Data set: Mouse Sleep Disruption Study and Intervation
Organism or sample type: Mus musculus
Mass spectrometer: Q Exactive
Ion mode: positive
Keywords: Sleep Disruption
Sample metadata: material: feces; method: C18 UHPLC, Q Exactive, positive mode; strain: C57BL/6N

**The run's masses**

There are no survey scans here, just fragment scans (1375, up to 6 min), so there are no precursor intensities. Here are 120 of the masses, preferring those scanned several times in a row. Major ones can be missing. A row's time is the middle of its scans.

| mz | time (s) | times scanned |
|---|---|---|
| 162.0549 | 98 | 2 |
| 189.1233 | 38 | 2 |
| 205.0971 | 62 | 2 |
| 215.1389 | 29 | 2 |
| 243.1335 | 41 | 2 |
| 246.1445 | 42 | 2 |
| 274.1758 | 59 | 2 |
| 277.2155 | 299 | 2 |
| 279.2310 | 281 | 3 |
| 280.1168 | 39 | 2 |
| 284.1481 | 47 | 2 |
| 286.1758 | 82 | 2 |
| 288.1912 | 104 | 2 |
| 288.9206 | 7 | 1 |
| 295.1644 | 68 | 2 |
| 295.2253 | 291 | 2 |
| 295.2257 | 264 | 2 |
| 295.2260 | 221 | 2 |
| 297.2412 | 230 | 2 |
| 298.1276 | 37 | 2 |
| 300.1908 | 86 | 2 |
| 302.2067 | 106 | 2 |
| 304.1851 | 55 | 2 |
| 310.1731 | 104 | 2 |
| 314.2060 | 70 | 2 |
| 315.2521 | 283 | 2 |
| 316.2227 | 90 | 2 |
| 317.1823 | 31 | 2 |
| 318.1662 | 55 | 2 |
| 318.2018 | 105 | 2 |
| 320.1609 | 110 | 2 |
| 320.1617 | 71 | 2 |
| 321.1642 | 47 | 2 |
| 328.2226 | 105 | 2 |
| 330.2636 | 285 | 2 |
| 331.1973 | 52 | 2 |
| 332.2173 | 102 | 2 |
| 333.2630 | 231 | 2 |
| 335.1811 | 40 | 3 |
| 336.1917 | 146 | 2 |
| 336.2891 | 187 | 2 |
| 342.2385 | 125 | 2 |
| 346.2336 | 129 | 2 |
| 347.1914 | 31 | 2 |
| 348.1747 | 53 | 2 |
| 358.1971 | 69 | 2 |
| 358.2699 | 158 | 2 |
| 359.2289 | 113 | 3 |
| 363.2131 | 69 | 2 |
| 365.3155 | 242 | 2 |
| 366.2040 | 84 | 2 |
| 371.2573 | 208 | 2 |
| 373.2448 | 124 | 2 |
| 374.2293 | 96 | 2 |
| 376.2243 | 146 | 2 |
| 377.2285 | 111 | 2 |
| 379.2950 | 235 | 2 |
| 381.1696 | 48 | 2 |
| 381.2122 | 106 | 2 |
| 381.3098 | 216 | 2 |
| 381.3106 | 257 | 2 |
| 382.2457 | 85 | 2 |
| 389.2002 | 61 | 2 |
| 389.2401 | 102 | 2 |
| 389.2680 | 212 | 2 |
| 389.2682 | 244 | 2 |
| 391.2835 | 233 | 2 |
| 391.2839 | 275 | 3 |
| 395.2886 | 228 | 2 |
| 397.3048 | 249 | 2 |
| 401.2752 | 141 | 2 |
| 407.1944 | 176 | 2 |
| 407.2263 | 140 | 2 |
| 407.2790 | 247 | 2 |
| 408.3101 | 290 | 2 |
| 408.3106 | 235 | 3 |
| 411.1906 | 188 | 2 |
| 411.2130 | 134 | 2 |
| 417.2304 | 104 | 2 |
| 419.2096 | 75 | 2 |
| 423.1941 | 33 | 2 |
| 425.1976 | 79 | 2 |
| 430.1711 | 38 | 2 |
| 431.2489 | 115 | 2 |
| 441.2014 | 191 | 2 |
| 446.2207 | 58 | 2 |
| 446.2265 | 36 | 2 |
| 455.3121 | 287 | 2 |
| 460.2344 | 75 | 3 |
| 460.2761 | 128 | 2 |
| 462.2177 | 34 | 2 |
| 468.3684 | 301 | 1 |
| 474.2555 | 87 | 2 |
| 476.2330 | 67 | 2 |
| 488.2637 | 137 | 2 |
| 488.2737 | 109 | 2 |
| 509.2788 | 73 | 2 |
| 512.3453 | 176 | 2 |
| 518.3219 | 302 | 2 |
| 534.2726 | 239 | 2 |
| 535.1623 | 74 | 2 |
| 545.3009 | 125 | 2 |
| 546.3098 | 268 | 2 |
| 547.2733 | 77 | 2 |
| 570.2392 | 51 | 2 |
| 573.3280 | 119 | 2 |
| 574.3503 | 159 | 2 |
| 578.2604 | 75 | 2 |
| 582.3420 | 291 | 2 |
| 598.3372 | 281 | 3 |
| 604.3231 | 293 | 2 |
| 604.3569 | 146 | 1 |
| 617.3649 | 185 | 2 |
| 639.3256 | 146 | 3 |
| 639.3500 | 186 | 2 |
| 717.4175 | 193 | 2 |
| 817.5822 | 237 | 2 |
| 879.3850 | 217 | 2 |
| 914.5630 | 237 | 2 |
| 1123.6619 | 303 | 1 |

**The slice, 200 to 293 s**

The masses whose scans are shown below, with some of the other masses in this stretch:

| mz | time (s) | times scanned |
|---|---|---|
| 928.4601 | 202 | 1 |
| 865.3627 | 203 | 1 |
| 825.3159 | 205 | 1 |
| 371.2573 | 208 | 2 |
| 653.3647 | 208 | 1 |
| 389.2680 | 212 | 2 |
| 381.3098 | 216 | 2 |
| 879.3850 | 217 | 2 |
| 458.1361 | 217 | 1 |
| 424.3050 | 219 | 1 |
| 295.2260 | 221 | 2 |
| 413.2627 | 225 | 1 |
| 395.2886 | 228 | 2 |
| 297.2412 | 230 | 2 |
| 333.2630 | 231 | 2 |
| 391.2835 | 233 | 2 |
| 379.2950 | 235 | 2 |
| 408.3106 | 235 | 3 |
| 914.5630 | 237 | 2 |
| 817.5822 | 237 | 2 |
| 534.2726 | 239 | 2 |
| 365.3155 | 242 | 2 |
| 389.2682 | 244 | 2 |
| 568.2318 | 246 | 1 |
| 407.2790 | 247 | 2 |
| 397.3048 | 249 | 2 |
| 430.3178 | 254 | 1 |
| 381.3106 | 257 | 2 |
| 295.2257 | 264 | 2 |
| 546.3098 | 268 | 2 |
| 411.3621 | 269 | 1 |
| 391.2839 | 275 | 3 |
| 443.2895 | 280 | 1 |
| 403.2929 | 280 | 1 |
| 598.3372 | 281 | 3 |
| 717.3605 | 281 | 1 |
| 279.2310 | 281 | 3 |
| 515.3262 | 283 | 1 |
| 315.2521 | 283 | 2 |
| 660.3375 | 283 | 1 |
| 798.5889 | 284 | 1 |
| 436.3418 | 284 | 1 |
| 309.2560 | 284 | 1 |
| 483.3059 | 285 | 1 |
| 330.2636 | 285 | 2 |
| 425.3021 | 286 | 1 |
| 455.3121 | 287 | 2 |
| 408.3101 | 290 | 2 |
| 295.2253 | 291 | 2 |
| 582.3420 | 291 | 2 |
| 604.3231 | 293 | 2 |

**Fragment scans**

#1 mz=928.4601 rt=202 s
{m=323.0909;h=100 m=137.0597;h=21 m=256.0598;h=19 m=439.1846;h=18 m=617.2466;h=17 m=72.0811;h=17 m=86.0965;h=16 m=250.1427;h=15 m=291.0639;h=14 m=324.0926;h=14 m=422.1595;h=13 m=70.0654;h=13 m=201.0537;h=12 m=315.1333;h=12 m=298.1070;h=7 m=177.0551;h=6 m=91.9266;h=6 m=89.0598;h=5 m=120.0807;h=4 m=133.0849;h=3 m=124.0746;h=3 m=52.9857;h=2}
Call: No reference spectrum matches. No formula scored well. Fragments with one fitting formula: 89.0598 C4H9O2+, 86.0965 C5H12N+, 72.0811 C4H10N+, 70.0654 C4H8N+.

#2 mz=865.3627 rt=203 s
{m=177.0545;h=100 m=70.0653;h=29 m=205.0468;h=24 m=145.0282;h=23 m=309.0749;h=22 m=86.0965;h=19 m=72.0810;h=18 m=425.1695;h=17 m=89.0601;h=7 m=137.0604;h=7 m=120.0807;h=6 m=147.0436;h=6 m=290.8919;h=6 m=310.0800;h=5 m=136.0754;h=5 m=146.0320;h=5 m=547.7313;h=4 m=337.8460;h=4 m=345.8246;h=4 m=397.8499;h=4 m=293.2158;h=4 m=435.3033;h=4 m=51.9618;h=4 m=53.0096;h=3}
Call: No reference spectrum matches. No formula scored well. Fragments with one fitting formula: 137.0604 C8H9O2+, 89.0601 C4H9O2+, 86.0965 C5H12N+, 72.0810 C4H10N+, 70.0653 C4H8N+.

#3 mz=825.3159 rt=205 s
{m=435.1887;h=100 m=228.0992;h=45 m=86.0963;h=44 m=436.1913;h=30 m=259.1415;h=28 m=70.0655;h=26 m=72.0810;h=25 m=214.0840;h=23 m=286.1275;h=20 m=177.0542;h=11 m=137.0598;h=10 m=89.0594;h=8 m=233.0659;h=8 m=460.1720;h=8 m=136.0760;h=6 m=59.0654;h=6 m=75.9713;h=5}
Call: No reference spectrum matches. No formula scored well. Fragments with one fitting formula: 136.0760 C8H10NO+, 89.0594 C4H9O2+, 86.0963 C5H12N+, 72.0810 C4H10N+, 70.0655 C4H8N+.

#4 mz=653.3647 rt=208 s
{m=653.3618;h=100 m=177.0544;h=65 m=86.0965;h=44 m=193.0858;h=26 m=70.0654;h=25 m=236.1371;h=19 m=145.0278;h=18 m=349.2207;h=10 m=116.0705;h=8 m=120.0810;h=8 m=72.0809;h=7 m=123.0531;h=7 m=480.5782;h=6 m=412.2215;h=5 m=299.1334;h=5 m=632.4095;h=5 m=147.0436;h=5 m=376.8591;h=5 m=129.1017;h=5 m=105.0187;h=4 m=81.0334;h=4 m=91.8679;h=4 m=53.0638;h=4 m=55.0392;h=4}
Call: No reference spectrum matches. No formula scored well. Fragments with one fitting formula: 116.0705 C5H10NO2+, 105.0187 C3H5O4+, 86.0965 C5H12N+, 72.0809 C4H10N+, 70.0654 C4H8N+.

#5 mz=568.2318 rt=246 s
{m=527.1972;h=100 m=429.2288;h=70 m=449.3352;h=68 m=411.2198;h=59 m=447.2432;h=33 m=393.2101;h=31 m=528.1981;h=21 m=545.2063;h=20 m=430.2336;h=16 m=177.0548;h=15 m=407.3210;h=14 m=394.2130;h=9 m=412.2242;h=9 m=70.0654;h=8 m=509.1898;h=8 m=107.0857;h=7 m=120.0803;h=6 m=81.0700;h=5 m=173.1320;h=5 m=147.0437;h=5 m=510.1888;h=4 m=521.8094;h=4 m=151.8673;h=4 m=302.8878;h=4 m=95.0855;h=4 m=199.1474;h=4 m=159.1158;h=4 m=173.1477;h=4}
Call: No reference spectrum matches. No formula scored well. Fragments with one fitting formula: 107.0857 C8H11+, 81.0700 C6H9+, 70.0654 C4H8N+.

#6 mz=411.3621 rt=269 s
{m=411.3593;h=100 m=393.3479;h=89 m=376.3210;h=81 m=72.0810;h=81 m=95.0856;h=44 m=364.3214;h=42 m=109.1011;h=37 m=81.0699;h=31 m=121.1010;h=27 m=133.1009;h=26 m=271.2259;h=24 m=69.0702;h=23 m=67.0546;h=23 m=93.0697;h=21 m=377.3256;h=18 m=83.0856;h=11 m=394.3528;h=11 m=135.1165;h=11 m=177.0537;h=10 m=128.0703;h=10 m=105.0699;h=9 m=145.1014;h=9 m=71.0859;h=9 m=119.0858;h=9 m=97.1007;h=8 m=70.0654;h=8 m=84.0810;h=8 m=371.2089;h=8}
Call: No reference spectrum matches. No formula scored well. Fragments with one fitting formula: 145.1014 C11H13+, 135.1165 C10H15+, 133.1009 C10H13+, 121.1010 C9H13+, 119.0858 C9H11+, 109.1011 C8H13+, 105.0699 C8H9+, 97.1007 C7H13+, 95.0856 C7H11+, 93.0697 C7H9+, 84.0810 C5H10N+, 83.0856 C6H11+, 81.0699 C6H9+, 72.0810 C4H10N+, 71.0859 C5H11+, 70.0654 C4H8N+, 69.0702 C5H9+, 67.0546 C5H7+.

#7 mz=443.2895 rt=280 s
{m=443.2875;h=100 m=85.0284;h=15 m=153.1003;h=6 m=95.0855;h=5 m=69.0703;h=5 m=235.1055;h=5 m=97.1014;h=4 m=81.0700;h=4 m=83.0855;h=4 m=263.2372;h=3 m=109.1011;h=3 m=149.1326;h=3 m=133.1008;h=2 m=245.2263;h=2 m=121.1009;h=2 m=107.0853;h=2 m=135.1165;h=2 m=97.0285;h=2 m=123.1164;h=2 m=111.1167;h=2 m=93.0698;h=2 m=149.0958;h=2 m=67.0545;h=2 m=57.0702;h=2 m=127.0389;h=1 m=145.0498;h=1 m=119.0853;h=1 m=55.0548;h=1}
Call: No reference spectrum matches. No formula scored well. Fragments with one fitting formula: 149.1326 C11H17+, 135.1165 C10H15+, 133.1008 C10H13+, 123.1164 C9H15+, 121.1009 C9H13+, 119.0853 C9H11+, 111.1167 C8H15+, 109.1011 C8H13+, 107.0853 C8H11+, 97.1014 C7H13+, 97.0285 C5H5O2+, 95.0855 C7H11+, 93.0698 C7H9+, 85.0284 C4H5O2+, 83.0855 C6H11+, 81.0700 C6H9+, 69.0703 C5H9+, 67.0545 C5H7+, 57.0702 C4H9+, 55.0548 C4H7+.

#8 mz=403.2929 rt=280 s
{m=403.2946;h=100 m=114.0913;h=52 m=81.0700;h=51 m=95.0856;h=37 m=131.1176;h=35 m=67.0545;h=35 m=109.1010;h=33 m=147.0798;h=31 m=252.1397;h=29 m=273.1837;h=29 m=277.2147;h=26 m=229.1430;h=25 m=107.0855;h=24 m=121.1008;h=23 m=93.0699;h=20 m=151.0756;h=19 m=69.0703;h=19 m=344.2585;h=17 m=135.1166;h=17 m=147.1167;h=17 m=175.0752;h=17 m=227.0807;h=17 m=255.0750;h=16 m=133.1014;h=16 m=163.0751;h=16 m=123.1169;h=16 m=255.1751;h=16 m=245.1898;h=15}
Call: Tentative composition C24H39N2O3+. (p = 0.52).
Peak assignments: 67.0545 C5H7+ | 69.0703 C5H9+ | 81.0700 C6H9+ | 93.0699 C7H9+ | 95.0856 C7H11+ | 107.0855 C8H11+ | 109.1010 C8H13+ | 114.0913 C6H12NO+ | 121.1008 C9H13+ | 123.1169 C9H15+ | 131.1176 C6H15N2O+ | 133.1014 C10H13+ | 135.1166 C10H15+ | 147.0798 C10H11O+ | 147.1167 C11H15+ | 151.0756 C9H11O2+ | 163.0751 C10H11O2+ | 175.0752 C11H11O2+ | 245.1898 C17H25O+ | 255.1751 C18H23O+ | 273.1837 C18H25O2+ | 277.2147 C18H29O2+ | 344.2585 C22H34NO2+ | 403.2946 C24H39N2O3+ (precursor)

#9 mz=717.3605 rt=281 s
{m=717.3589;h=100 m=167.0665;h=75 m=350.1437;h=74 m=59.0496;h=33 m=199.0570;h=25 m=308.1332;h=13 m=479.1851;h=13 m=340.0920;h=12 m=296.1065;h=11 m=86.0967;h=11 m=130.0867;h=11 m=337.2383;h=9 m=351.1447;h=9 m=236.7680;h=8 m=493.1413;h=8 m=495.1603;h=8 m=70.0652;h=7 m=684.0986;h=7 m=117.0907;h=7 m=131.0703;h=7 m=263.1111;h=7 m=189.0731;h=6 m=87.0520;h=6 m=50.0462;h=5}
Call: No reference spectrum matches. No formula scored well. Fragments with one fitting formula: 131.0703 C6H11O3+, 130.0867 C6H12NO2+, 86.0967 C5H12N+, 70.0652 C4H8N+, 59.0496 C3H7O+.

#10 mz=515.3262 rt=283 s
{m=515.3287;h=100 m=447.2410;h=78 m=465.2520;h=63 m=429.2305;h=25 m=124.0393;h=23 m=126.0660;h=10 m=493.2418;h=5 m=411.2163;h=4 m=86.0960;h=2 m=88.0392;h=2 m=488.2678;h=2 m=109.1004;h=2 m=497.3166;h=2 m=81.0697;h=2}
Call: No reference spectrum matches. No formula scored well. Fragments with one fitting formula: 126.0660 C5H8N3O+, 124.0393 C6H6NO2+.

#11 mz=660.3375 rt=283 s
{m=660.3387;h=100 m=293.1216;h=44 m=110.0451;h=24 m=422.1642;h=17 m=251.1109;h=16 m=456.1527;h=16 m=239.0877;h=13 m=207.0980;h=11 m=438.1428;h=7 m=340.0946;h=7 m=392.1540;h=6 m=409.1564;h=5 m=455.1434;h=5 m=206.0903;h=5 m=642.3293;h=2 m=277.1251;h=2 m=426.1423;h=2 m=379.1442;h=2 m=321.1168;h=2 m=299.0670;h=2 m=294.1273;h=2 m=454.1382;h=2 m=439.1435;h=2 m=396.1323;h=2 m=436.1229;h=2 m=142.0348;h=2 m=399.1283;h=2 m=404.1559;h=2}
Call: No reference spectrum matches. No formula scored well.

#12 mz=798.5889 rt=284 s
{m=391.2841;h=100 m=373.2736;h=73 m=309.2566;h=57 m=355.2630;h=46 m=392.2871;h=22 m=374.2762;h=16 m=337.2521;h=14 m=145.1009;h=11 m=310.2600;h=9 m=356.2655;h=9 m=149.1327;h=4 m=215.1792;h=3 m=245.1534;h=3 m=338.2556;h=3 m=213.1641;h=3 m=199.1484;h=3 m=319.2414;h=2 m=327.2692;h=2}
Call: Likely 12-Ketolithocholic acid, CC(CCC(=O)O)C1CCC2C3CCC4CC(O)CCC4(C)C3CC(=O)C12C or a close isomer (C24H38O4, [2M+NH4]+). (p = 0.72). Class: Steroids and steroid derivatives. Another ion of the same compound would help confirm this.
Peak assignments: 145.1009 C11H13+ | 309.2566 C23H33+ | 337.2521 C24H33O+ | 355.2630 C24H35O2+ | 373.2736 C24H37O3+ | 391.2841 C24H39O4+

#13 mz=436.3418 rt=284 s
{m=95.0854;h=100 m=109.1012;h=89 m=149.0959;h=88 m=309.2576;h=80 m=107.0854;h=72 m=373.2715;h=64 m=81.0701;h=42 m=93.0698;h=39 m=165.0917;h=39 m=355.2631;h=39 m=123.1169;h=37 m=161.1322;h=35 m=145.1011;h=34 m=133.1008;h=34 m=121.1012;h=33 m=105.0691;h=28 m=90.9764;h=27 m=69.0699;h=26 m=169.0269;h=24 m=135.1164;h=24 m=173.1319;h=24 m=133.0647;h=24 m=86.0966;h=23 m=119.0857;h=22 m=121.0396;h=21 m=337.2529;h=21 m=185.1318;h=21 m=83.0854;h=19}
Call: Tentative composition C26H46NO4+. (p = 0.85).
Peak assignments: 69.0699 C5H9+ | 81.0701 C6H9+ | 83.0854 C6H11+ | 86.0966 C5H12N+ | 93.0698 C7H9+ | 95.0854 C7H11+ | 105.0691 C8H9+ | 107.0854 C8H11+ | 109.1012 C8H13+ | 119.0857 C9H11+ | 121.1012 C9H13+ | 123.1169 C9H15+ | 133.0647 C9H9O+ | 133.1008 C10H13+ | 135.1164 C10H15+ | 145.1011 C11H13+ | 149.0959 C10H13O+ | 161.1322 C12H17+ | 165.0917 C10H13O2+ | 173.1319 C13H17+ | 185.1318 C14H17+ | 309.2576 C23H33+ | 337.2529 C24H33O+ | 355.2631 C24H35O2+ | 373.2715 C24H37O3+
Possible structures for C26H42O4 [M+NH4]+ (probability): Maxacalcitol, C=C1C(=CC=C2CCCC3(C)C2CCC3C(C)OCCC(C)(C)O)CC(O)CC1O (22%) | something else (78%)

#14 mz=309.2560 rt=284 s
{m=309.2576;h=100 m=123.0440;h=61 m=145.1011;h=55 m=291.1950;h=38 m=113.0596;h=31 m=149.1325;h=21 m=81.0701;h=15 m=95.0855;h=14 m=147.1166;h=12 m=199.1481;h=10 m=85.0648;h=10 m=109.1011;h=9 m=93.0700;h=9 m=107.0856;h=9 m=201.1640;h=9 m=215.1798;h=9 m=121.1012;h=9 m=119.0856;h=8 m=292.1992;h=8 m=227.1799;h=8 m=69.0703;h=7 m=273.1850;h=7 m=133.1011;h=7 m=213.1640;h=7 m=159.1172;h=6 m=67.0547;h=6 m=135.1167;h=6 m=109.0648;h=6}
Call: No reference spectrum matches. No formula scored well. Fragments with one fitting formula: 159.1172 C12H15+, 149.1325 C11H17+, 147.1166 C11H15+, 145.1011 C11H13+, 135.1167 C10H15+, 133.1011 C10H13+, 121.1012 C9H13+, 119.0856 C9H11+, 109.1011 C8H13+, 109.0648 C7H9O+, 107.0856 C8H11+, 95.0855 C7H11+, 93.0700 C7H9+, 81.0701 C6H9+, 69.0703 C5H9+, 67.0547 C5H7+.

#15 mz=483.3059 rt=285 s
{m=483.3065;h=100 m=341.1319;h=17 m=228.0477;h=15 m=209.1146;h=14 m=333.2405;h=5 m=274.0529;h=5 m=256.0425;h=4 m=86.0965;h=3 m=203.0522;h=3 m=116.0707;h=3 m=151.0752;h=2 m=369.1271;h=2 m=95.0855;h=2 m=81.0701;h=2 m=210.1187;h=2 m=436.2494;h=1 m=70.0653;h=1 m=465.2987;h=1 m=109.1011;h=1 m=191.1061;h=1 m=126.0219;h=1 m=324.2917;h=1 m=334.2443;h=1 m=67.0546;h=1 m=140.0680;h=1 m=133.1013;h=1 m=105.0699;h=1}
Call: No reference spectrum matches. No formula scored well. Fragments with one fitting formula: 116.0707 C5H10NO2+, 95.0855 C7H11+, 86.0965 C5H12N+, 81.0701 C6H9+, 70.0653 C4H8N+.

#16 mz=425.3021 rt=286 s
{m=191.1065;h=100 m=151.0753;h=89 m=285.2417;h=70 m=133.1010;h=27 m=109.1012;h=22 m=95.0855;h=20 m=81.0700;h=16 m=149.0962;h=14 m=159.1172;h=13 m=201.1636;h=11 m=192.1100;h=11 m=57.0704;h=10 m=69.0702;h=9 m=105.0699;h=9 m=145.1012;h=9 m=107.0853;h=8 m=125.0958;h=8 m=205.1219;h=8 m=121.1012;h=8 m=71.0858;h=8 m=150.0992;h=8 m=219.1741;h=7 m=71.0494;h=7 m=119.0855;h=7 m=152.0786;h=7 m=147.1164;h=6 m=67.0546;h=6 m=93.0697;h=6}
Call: The ion is C28H41O3+. (p = 0.99).
Peak assignments: 57.0704 C4H9+ | 67.0546 C5H7+ | 69.0702 C5H9+ | 71.0494 C4H7O+ | 71.0858 C5H11+ | 81.0700 C6H9+ | 93.0697 C7H9+ | 95.0855 C7H11+ | 105.0699 C8H9+ | 107.0853 C8H11+ | 109.1012 C8H13+ | 119.0855 C9H11+ | 121.1012 C9H13+ | 125.0958 C8H13O+ | 133.1010 C10H13+ | 145.1012 C11H13+ | 147.1164 C11H15+ | 149.0962 C10H13O+ | 151.0753 C9H11O2+ | 159.1172 C12H15+ | 191.1065 C12H15O2+ | 201.1636 C15H21+ | 205.1219 C13H17O2+ | 219.1741 C15H23O+ | 285.2417 C17H33O3+

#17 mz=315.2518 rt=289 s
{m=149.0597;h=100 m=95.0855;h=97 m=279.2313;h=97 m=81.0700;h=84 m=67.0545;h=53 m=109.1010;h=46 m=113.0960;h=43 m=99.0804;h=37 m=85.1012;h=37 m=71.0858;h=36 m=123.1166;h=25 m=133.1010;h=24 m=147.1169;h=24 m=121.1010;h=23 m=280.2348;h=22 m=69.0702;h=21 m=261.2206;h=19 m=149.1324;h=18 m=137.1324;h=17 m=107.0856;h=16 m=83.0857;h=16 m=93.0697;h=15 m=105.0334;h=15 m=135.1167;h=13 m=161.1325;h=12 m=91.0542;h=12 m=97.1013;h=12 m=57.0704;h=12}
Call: The ion is C18H35O4+. (p = 1.00).
Peak assignments: 57.0704 C4H9+ | 67.0545 C5H7+ | 69.0702 C5H9+ | 71.0858 C5H11+ | 81.0700 C6H9+ | 83.0857 C6H11+ | 85.1012 C6H13+ | 91.0542 C7H7+ | 93.0697 C7H9+ | 95.0855 C7H11+ | 97.1013 C7H13+ | 99.0804 C6H11O+ | 105.0334 C7H5O+ | 107.0856 C8H11+ | 109.1010 C8H13+ | 113.0960 C7H13O+ | 121.1010 C9H13+ | 123.1166 C9H15+ | 133.1010 C10H13+ | 135.1167 C10H15+ | 137.1324 C10H17+ | 147.1169 C11H15+ | 149.1324 C11H17+ | 161.1325 C12H17+ | 261.2206 C18H29O+ | 279.2313 C18H31O2+

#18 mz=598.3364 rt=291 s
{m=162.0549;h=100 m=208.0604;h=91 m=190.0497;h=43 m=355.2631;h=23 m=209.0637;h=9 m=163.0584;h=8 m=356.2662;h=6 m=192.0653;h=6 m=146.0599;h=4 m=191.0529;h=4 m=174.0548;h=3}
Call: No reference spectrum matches. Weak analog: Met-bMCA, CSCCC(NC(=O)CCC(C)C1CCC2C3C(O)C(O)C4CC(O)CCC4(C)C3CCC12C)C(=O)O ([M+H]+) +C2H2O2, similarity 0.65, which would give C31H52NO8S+. No formula scored well.

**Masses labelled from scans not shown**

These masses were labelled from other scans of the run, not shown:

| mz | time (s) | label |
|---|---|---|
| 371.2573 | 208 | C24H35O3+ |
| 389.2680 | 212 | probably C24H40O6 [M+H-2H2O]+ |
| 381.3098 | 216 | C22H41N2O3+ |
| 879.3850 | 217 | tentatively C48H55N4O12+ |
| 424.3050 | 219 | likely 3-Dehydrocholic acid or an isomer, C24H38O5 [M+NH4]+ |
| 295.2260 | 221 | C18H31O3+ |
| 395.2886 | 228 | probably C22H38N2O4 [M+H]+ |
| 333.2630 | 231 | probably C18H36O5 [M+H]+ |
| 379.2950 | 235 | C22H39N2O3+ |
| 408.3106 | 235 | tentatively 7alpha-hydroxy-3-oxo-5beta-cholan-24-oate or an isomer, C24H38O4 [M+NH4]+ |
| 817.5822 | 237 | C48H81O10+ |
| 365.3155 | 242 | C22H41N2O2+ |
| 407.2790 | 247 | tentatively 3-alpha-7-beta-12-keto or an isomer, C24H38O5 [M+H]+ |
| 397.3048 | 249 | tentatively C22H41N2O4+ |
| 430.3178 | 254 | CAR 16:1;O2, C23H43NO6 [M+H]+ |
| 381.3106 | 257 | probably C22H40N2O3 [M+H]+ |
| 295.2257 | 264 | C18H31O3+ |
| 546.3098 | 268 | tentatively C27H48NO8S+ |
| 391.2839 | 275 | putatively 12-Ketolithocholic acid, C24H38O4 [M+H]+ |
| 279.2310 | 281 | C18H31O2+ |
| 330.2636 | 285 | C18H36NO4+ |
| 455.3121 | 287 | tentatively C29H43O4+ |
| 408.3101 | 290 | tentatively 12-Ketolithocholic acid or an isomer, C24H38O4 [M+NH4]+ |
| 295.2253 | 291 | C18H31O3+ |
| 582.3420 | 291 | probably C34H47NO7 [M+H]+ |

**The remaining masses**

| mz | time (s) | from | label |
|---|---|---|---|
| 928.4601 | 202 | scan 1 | not assigned |
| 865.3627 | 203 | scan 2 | not assigned |
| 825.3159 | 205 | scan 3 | not assigned |
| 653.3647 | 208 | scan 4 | not assigned |
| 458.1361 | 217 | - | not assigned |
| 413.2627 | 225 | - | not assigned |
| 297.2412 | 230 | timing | probably [M+H-2H2O]+ of the molecule that gives 333.2630 (C18H36O5) |
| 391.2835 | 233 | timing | probably [M+H]+ of the molecule that gives 408.3106 (tentatively 7alpha-hydroxy-3-oxo-5beta-cholan-24-oate or an isomer) |
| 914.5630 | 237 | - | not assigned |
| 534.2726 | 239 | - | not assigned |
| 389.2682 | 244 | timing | probably [M+H-H2O]+ of the molecule that gives 407.2790 (tentatively 3-alpha-7-beta-12-keto or an isomer) |
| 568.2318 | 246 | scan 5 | not assigned |
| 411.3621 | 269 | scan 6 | not assigned |
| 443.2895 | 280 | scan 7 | not assigned |
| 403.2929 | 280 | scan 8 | tentatively C24H39N2O3+ |
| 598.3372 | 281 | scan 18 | not assigned |
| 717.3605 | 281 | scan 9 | not assigned |
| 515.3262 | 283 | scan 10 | not assigned |
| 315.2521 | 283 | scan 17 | C18H35O4+ |
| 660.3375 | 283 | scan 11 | not assigned |
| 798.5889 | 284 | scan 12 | likely 12-Ketolithocholic acid or an isomer, C24H38O4 [2M+NH4]+ |
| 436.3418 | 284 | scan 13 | tentatively C26H46NO4+ |
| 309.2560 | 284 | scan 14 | not assigned |
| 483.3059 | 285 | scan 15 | not assigned |
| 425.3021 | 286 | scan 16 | C28H41O3+ |
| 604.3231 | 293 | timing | probably [M+Na]+ of the molecule that gives 582.3420 (C34H47NO7) |

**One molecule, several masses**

- At 231 s, 2 masses probably come from one molecule, C18H36O5: 333.2630 [M+H]+ and 297.2412 [M+H-2H2O]+.
- At 235 s, 2 masses probably come from one molecule, tentatively 7alpha-hydroxy-3-oxo-5beta-cholan-24-oate or an isomer (C24H38O4): 408.3106 [M+NH4]+ and 391.2835 [M+H]+.
- At 247 s, 2 masses probably come from one molecule, tentatively 3-alpha-7-beta-12-keto or an isomer (C24H38O5): 407.2790 [M+H]+ and 389.2682 [M+H-H2O]+.
- At 291 s, 2 masses probably come from one molecule, C34H47NO7: 582.3420 [M+H]+ and 604.3231 [M+Na]+.